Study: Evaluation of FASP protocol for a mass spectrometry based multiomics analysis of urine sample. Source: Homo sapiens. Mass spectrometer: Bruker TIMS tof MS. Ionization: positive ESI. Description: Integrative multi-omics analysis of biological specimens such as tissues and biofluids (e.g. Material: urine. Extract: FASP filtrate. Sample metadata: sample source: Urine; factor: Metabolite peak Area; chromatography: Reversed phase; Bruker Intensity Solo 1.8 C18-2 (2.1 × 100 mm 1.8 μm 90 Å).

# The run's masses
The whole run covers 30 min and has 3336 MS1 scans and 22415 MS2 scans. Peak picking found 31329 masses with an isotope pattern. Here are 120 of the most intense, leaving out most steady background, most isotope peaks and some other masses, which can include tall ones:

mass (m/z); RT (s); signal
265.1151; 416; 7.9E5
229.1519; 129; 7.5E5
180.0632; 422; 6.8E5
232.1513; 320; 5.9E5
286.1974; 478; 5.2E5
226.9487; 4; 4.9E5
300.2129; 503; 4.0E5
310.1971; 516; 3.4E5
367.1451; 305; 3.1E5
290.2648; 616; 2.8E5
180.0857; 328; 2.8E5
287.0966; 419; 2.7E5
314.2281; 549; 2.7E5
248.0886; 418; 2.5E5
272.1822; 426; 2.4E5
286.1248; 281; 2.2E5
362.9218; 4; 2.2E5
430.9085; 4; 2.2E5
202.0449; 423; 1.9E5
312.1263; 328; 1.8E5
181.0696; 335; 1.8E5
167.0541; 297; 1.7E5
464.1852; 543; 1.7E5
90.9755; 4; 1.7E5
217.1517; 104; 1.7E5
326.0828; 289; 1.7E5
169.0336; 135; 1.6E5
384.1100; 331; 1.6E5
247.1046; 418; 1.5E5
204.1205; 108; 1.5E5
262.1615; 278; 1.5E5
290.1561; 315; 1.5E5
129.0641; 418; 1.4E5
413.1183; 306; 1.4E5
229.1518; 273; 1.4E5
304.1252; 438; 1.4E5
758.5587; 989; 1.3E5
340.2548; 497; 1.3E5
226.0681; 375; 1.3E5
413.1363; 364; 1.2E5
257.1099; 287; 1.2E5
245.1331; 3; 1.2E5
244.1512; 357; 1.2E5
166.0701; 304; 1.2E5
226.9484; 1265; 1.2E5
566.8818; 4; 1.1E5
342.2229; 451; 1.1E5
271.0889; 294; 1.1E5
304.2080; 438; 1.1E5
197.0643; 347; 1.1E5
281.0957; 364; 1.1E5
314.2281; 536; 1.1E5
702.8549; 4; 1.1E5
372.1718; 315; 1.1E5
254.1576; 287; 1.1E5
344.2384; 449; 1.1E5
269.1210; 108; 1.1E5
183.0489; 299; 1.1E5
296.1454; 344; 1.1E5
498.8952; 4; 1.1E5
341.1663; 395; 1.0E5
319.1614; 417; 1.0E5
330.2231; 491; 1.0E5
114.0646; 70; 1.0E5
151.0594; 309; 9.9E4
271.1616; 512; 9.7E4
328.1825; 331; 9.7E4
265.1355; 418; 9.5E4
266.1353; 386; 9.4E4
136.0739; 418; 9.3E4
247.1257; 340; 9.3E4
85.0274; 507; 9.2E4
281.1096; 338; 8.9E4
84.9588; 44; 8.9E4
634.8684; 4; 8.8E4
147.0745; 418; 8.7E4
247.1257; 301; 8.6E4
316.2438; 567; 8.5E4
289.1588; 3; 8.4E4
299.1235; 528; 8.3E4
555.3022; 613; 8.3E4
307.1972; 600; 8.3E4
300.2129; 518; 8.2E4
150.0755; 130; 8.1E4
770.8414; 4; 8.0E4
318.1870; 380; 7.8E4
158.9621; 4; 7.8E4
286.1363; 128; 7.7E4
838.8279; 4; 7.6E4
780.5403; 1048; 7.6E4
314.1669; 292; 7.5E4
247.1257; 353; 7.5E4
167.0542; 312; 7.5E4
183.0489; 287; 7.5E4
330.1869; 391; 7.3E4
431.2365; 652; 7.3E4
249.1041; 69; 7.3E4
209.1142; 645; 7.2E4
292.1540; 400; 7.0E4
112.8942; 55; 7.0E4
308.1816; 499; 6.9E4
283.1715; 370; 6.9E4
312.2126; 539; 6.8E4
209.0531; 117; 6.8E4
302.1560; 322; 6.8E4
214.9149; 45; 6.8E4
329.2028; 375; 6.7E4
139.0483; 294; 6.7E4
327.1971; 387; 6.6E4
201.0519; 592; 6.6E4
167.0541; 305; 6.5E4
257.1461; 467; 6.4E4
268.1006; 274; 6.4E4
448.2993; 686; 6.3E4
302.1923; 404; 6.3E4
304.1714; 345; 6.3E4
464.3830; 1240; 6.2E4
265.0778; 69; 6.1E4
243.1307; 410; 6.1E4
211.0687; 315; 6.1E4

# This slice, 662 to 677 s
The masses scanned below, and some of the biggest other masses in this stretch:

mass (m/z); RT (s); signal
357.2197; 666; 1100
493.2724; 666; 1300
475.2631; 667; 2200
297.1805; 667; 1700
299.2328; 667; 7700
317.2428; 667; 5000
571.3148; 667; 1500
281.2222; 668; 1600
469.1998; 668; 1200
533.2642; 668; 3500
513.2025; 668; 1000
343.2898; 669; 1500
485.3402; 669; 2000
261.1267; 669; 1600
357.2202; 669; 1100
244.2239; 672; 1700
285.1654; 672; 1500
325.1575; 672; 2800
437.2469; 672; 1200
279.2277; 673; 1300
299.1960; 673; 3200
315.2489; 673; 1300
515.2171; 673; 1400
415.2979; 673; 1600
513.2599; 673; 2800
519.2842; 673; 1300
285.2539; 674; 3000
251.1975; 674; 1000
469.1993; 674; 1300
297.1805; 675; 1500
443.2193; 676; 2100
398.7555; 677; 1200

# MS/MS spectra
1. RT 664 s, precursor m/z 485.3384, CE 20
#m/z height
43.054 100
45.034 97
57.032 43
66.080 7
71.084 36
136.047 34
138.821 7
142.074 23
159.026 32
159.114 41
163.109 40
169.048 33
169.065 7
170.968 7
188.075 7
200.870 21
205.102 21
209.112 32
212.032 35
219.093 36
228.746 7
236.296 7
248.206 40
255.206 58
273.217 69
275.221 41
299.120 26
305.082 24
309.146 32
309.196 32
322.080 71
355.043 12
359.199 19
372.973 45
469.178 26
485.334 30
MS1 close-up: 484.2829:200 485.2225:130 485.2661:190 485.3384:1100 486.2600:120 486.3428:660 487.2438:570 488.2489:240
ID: Fragments with one fitting formula: 71.084 C5H11+, 57.032 C3H5O+, 45.034 C2H5O+, 43.054 C3H7+.

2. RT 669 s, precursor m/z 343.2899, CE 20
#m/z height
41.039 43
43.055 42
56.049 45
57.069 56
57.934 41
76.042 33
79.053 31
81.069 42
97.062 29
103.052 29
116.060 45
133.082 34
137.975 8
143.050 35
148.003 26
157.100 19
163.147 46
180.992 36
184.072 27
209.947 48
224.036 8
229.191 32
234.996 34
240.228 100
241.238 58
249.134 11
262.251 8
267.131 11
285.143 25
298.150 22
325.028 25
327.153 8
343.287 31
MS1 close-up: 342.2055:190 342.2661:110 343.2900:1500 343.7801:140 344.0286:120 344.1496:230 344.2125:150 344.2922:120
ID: Tentative composition C19H39N2O3+. A better scan would help confirm this. Estimated probability 0.77.
Peak assignments:
41.039 = C3H5+
43.055 = C3H7+
56.049 = C3H6N+
57.069 = C4H9+
79.053 = C6H7+
81.069 = C6H9+
157.100 = C12H13+
163.147 = C12H19+
240.228 = C15H30NO+
262.251 = C18H32N+

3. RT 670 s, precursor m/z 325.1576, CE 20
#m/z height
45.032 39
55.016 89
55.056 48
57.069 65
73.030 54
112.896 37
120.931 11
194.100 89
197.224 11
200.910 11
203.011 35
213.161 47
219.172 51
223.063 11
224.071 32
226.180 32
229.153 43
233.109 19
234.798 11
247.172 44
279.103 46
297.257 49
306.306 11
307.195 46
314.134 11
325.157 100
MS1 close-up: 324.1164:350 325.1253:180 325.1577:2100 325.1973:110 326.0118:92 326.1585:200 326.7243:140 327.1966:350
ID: Fragments with one fitting formula: 73.030 C3H5O2+, 57.069 C4H9+, 55.016 C3H3O+, 45.032 C2H5O+.

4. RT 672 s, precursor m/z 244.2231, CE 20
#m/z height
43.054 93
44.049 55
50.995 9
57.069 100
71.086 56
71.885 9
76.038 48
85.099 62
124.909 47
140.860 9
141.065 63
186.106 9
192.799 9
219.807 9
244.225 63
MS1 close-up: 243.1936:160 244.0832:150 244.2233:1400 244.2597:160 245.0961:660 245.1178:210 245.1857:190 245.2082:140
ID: Ion C14H30NO2+, likely [M+H]+ of C14H29NO2; structure open. A better scan would help confirm this. Estimated probability 0.90.
Peak assignments:
43.054 = C3H7+
44.049 = C2H6N+
57.069 = C4H9+
71.086 = C5H11+
76.038 = C2H6NO2+
244.225 = C14H30NO2+ precursor

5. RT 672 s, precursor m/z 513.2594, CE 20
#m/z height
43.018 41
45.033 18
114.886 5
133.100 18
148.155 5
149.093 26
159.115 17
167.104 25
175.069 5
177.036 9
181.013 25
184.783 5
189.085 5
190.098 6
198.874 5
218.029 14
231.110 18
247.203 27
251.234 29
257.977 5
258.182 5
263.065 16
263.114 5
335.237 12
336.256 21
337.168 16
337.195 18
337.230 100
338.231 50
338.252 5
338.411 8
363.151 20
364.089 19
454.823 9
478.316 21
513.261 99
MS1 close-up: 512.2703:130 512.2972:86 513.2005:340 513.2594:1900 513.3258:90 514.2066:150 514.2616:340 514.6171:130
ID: Losses from the precursor: C6H8O6 to 337.230. Fragments with one fitting formula: 45.033 C2H5O+, 43.018 C2H3O+.

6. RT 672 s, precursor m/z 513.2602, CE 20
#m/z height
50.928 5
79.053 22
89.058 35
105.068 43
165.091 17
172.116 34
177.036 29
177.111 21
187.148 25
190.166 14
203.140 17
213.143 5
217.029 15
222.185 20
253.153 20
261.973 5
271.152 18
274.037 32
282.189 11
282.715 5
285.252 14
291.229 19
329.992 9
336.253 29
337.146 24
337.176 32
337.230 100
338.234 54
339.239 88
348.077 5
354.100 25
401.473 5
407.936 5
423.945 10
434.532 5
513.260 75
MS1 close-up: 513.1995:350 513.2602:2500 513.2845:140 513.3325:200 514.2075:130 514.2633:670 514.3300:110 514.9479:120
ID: Losses from the precursor: C6H8O6 to 337.230. Fragments with one fitting formula: 89.058 C4H9O2+. Possible markers: 89.058 (polyethylene glycol unit).

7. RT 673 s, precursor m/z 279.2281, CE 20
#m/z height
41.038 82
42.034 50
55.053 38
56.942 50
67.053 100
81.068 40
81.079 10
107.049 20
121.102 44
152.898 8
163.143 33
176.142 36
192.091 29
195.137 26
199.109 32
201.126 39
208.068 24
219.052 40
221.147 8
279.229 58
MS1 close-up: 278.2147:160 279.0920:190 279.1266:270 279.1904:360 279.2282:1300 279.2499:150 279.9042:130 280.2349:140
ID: Tentative composition C18H31O2+. A better scan would help confirm this. Estimated probability 0.86. The spectrum may be mixed.
Peak assignments:
41.038 = C3H5+
55.053 = C4H7+
67.053 = C5H7+
81.068 = C6H9+
107.049 = C7H7O+
121.102 = C9H13+
195.137 = C12H19O2+ loss of C6H12
279.229 = C18H31O2+ precursor

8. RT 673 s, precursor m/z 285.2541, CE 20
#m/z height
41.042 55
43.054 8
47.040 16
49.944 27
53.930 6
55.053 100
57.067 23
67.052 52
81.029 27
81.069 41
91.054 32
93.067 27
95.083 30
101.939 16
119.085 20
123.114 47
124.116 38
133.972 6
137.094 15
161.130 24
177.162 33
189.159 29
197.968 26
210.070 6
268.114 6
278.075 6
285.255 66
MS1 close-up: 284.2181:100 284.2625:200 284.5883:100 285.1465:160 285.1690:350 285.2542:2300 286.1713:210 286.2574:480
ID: Tentative composition C21H33+. A better scan would help confirm this. Some main peaks are unassigned, so the spectrum may be mixed.

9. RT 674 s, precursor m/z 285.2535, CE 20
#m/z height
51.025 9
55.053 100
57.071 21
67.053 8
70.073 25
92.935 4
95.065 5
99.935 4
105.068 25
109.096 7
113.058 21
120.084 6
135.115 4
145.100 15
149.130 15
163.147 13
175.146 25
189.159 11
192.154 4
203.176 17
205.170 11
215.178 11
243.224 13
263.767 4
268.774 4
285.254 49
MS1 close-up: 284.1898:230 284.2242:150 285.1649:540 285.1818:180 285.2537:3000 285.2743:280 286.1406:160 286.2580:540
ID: Tentative composition C21H33+. A better scan would help confirm this. Estimated probability 0.77.
Peak assignments:
55.053 = C4H7+
57.071 = C4H9+
67.053 = C5H7+
105.068 = C8H9+
145.100 = C11H13+
163.147 = C12H19+
175.146 = C13H19+
215.178 = C16H23+ loss of C5H10
285.254 = C21H33+ precursor

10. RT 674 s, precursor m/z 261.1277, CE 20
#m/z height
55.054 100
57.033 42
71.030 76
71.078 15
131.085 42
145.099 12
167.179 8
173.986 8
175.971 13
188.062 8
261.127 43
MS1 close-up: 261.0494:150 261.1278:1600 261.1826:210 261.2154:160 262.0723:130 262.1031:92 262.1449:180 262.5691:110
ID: Fragments with one fitting formula: 57.033 C3H5O+, 55.054 C4H7+.

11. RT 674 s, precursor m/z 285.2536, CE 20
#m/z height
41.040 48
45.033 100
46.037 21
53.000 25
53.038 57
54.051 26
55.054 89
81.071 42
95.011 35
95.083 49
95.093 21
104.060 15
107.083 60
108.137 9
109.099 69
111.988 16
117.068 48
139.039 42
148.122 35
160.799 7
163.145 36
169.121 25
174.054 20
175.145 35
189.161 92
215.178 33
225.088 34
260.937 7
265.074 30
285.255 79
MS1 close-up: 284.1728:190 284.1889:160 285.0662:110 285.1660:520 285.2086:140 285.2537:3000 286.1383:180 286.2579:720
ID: Tentative composition C21H33+. A better scan would help confirm this. Estimated probability 0.77.
Peak assignments:
41.040 = C3H5+
53.038 = C4H5+
55.054 = C4H7+
81.071 = C6H9+
107.083 = C8H11+
109.099 = C8H13+
117.068 = C9H9+
189.161 = C14H21+ loss of C7H12
215.178 = C16H23+ loss of C5H10
285.255 = C21H33+ precursor

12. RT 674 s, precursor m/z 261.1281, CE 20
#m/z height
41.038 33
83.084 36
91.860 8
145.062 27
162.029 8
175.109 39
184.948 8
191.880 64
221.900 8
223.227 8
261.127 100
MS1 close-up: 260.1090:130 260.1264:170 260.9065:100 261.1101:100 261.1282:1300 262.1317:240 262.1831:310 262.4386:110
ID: Fragments with one fitting formula: 83.084 C6H11+, 41.038 C3H5+.

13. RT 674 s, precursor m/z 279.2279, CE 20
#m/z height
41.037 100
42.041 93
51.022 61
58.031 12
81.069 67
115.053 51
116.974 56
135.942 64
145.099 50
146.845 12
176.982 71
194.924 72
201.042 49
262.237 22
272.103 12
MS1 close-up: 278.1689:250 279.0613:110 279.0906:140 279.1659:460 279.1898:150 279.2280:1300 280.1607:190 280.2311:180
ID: Tentative composition C18H31O2+. A better scan would help confirm this. Some main peaks are unassigned, so the spectrum may be mixed.

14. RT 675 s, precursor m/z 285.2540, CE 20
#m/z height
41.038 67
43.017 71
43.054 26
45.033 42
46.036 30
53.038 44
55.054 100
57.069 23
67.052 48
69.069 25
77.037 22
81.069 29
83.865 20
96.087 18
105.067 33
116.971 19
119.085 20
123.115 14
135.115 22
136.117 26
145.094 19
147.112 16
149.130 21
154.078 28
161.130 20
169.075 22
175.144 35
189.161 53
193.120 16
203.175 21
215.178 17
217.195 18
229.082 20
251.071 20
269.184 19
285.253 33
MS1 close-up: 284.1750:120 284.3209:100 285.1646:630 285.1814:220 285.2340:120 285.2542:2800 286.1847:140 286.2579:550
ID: Tentative composition C21H33+. A better scan would help confirm this. Estimated probability 0.75.
Peak assignments:
41.038 = C3H5+
43.054 = C3H7+
53.038 = C4H5+
55.054 = C4H7+
57.069 = C4H9+
67.052 = C5H7+
69.069 = C5H9+
77.037 = C6H5+
81.069 = C6H9+
119.085 = C9H11+
123.115 = C9H15+
135.115 = C10H15+
149.130 = C11H17+
189.161 = C14H21+ loss of C7H12
215.178 = C16H23+ loss of C5H10
217.195 = C16H25+ loss of C5H8
285.253 = C21H33+ precursor

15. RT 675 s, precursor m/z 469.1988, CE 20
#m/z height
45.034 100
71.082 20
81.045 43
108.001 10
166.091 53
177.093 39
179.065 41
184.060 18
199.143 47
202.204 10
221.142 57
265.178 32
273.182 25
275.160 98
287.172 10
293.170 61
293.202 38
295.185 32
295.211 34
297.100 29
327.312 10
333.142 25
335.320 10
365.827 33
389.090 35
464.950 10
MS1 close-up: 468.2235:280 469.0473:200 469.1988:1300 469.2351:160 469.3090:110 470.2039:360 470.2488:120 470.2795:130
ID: Losses from the precursor: C6H8O6 to 293.170. Fragments with one fitting formula: 45.034 C2H5O+.

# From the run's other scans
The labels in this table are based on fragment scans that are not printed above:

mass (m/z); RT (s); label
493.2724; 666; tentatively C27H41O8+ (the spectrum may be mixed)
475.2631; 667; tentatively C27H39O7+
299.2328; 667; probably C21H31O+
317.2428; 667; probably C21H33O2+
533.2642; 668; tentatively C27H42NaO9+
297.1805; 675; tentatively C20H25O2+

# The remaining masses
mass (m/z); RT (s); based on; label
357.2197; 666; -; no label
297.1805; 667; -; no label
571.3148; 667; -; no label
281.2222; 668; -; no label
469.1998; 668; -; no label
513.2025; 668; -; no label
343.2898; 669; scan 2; tentatively C19H39N2O3+
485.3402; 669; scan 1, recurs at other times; no label (perhaps background, or a peak's tail)
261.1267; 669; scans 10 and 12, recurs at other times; no label (perhaps background, or a peak's tail)
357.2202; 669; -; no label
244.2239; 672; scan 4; probably C14H29NO2 [M+H]+
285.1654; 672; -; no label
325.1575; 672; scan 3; no label
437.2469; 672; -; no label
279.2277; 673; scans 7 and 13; tentatively C18H31O2+ (the spectrum may be mixed)
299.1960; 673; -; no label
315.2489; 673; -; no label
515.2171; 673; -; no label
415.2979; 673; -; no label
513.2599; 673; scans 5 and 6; no label
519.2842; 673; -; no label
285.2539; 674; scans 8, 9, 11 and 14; tentatively C21H33+ (the spectrum may be mixed)
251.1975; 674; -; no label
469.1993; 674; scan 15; no label
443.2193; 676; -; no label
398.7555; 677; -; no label